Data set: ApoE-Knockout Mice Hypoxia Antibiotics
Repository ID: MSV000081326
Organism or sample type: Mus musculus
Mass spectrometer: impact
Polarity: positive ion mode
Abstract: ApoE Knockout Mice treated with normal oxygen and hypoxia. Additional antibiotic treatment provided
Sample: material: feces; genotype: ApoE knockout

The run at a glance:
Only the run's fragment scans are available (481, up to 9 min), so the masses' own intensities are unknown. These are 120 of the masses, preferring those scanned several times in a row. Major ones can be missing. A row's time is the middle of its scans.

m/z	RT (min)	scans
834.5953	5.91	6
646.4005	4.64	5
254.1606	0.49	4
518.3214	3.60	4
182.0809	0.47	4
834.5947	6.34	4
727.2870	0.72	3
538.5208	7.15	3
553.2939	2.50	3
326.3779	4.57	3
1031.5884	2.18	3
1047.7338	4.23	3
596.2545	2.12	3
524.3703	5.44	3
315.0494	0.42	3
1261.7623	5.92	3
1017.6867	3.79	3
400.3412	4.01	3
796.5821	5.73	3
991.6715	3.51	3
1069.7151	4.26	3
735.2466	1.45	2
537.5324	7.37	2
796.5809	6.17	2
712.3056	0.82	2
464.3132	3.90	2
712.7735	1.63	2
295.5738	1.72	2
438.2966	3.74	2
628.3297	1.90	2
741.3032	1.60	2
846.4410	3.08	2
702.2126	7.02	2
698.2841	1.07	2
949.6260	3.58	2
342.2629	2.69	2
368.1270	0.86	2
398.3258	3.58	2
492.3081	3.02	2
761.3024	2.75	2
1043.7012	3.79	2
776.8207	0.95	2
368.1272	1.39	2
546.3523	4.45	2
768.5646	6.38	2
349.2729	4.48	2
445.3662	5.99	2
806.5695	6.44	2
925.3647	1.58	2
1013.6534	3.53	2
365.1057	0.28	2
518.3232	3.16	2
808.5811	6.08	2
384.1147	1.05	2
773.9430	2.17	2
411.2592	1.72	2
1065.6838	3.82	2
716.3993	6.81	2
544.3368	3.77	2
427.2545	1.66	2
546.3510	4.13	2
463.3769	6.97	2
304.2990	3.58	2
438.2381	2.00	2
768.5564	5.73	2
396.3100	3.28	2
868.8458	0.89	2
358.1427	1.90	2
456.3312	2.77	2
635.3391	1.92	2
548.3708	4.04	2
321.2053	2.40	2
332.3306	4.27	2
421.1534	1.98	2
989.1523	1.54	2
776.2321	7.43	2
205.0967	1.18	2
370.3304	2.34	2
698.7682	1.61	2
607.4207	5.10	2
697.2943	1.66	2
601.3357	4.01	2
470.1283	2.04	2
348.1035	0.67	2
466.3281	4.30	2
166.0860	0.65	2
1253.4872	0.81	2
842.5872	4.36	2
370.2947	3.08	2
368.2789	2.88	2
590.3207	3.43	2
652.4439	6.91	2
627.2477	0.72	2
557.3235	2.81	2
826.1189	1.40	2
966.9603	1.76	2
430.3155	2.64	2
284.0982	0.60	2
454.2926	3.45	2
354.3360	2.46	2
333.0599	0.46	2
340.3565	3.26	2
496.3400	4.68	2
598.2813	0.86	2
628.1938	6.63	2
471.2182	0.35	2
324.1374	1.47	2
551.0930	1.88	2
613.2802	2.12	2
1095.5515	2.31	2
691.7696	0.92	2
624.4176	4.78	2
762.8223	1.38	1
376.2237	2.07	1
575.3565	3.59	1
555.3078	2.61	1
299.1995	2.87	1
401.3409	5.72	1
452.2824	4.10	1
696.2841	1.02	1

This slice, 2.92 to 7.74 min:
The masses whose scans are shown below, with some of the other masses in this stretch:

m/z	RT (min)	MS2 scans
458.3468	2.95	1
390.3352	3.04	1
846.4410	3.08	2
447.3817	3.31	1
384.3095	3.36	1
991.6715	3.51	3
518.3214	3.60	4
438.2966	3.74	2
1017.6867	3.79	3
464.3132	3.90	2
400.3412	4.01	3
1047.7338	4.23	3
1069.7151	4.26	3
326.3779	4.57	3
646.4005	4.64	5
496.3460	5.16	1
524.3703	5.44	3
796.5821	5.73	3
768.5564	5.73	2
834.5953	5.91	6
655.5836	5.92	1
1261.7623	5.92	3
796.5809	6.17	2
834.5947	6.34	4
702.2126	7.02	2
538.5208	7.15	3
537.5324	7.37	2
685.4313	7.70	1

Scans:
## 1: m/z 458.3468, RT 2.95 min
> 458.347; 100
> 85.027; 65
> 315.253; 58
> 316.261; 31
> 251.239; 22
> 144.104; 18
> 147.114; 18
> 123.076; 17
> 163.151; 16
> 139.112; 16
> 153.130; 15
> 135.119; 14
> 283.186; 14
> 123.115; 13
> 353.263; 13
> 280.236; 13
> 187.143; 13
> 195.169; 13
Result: Composition C25H48NO6+; not identified further. A better scan would help confirm this. Much of the strong signal is not assigned to this ion.

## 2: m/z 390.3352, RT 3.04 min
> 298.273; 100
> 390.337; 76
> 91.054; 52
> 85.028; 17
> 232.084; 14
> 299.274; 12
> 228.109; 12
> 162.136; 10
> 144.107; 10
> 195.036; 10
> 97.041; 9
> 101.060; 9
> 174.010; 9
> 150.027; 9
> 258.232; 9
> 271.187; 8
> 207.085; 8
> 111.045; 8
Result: Best ion formula, uncertain: C25H44NO2+. Estimated probability 0.87.
Possible structures for C25H44NO2 [M]+ (probability): 0.15 benzyl-dimethyl-(2-oxo-2-tetradecoxyethyl)azanium, CCCCCCCCCCCCCCOC(=O)C[N+](C)(C)Cc1ccccc1 | 0.12 benzyl-bis(2-hydroxyethyl)-tetradec-13-enylazanium, C=CCCCCCCCCCCCC[N+](CCO)(CCO)Cc1ccccc1 | 0.73 other
Fragment ions: m/z 390.337 C25H44NO2+ precursor | m/z 298.273 C18H36NO2+ (loss of C7H8) | m/z 111.045 C6H7O2+ | m/z 101.060 C5H9O2+ | m/z 91.054 C7H7+ | m/z 85.028 C4H5O2+

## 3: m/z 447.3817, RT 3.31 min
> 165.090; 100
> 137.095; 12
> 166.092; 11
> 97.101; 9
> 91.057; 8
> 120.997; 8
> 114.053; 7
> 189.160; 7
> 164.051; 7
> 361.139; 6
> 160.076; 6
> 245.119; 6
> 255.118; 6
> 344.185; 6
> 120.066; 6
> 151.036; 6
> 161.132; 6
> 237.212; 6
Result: [M+H]+ of C29H50O3; a weak lead is 13-hydroxy-alpha-tocopherol, Cc1c(C)c2c(c(C)c1O)CCC(C)(CCCC(C)CCCC(C)CCCC(C)CO)O2 or something close to it. Estimated probability 0.50. Likely class: Prenol lipids.
Possible structures for C29H50O3 [M+H]+ (probability): 0.23 13-hydroxy-alpha-tocopherol, Cc1c(C)c2c(c(C)c1O)CCC(C)(CCCC(C)CCCC(C)CCCC(C)CO)O2 | 0.10 Cc1c(C)c2c(c(C)c1O)CCC(C)(CCCC(C)CC(O)CC(C)CCCC(C)C)O2 | 0.04 Cc1c(C)c2c(c(C)c1O)CCC(C)(CCCC(C)CCCC(C)CCCC(C)(C)O)O2 | 0.63 other
Fragment ions: m/z 165.090 C10H13O2+ | m/z 161.132 C12H17+ | m/z 137.095 C9H13O+ | m/z 97.101 C7H13+

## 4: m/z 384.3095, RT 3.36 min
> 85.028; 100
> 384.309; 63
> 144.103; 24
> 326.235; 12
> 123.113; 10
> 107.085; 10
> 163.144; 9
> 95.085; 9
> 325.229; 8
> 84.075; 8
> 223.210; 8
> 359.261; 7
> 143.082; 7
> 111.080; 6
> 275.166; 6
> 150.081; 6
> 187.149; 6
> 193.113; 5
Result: Best ion formula, uncertain: C22H42NO4+. Estimated probability 0.80. Likely class: Fatty Acyls.
Fragment ions: m/z 384.309 C22H42NO4+ precursor | m/z 111.080 C7H11O+ | m/z 107.085 C8H11+ | m/z 95.085 C7H11+ | m/z 85.028 C4H5O2+

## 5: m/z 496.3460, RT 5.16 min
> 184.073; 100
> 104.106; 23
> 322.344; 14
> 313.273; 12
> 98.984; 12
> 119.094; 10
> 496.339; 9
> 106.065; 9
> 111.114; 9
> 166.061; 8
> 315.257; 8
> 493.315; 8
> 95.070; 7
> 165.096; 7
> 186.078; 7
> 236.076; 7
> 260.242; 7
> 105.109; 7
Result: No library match. Formula: undetermined. Low-mass fragments fit 106.065 C7H8N+, 104.106 C5H14NO+.

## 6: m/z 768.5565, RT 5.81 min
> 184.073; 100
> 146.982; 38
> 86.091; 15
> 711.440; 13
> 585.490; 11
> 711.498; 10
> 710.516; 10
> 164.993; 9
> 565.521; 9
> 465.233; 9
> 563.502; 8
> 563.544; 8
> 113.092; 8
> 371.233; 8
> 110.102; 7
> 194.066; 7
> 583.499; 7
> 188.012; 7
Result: Best ion formula, uncertain: C43H79NO8P+.
Fragment ions: m/z 585.490 C41H63NO+• | m/z 563.502 C36H67O4+ | m/z 184.073 C5H15NO4P+

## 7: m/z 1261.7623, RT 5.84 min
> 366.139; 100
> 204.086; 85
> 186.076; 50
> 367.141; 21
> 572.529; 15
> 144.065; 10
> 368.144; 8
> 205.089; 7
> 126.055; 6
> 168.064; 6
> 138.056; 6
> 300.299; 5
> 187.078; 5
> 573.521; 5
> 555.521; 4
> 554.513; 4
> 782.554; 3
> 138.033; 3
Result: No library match. Formula: undetermined. Low-mass fragments fit 144.065 C6H10NO3+, 126.055 C6H8NO2+.

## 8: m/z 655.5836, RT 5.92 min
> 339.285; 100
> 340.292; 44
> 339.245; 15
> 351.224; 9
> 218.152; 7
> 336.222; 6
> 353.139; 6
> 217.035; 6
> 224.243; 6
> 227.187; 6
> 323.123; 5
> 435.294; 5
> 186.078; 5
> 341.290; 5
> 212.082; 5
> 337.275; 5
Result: Best ion formula, uncertain: C38H80NaO6+. A better scan would help confirm this. Estimated probability 0.74.
Fragment ions: m/z 339.285 C19H40NaO3+

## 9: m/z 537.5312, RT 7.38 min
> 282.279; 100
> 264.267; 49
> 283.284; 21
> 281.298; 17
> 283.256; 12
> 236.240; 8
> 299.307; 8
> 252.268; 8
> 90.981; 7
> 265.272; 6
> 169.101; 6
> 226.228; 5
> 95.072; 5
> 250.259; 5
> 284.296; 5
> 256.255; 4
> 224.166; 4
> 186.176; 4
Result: Likely formula C34H68N2O2 ([M+H]+, ion C34H69N2O2+). A better scan would help confirm this. Estimated probability 0.70.
Possible structures for C34H68N2O2 [M+H]+ (probability): 0.25 N-[2-(hexadecanoylamino)ethyl]hexadecanamide, CCCCCCCCCCCCCCCC(=O)NCCNC(=O)CCCCCCCCCCCCCCC | 0.03 2-hexyl-N-[2-(2-hexyldecanoylamino)ethyl]decanamide, CCCCCCCCC(CCCCCC)C(=O)NCCNC(=O)C(CCCCCC)CCCCCCCC | 0.72 other
Fragment ions: m/z 282.279 C18H36NO+ | m/z 264.267 C18H34N+ | m/z 252.268 C17H34N+

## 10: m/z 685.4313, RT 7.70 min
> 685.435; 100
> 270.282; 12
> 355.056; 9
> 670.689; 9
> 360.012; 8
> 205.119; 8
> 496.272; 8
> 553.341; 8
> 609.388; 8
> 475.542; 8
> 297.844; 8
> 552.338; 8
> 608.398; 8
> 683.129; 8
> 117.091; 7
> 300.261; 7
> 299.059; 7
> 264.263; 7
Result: Best ion formula, uncertain: C42H63NaO4P+. This ion alone may not settle the call.

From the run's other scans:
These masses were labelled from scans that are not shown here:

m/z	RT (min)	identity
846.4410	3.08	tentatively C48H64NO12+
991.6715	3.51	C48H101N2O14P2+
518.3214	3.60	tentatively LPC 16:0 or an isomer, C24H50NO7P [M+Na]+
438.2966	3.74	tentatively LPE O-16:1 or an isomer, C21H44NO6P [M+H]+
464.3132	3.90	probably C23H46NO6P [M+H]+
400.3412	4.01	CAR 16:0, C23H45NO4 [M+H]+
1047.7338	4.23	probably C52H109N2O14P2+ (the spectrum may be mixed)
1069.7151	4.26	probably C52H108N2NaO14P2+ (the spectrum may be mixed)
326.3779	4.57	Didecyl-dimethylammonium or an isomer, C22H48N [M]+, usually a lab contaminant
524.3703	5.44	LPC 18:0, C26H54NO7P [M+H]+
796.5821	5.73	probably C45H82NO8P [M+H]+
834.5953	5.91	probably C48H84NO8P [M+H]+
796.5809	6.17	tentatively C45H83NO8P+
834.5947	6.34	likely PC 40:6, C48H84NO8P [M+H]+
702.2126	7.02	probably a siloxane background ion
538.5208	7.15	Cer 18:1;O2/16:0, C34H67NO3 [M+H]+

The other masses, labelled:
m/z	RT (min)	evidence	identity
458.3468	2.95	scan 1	probably C25H48NO6+ (the spectrum may be mixed)
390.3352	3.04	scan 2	tentatively C25H44NO2+
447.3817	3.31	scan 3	tentatively 13-hydroxy-alpha-tocopherol or an isomer, C29H50O3 [M+H]+
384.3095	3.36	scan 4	tentatively C22H42NO4+
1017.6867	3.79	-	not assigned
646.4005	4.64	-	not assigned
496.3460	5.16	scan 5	not assigned
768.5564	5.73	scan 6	tentatively C43H79NO8P+
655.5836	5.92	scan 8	tentatively C38H80NaO6+
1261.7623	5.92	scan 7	not assigned
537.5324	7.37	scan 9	probably C34H68N2O2 [M+H]+
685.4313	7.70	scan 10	tentatively C42H63NaO4P+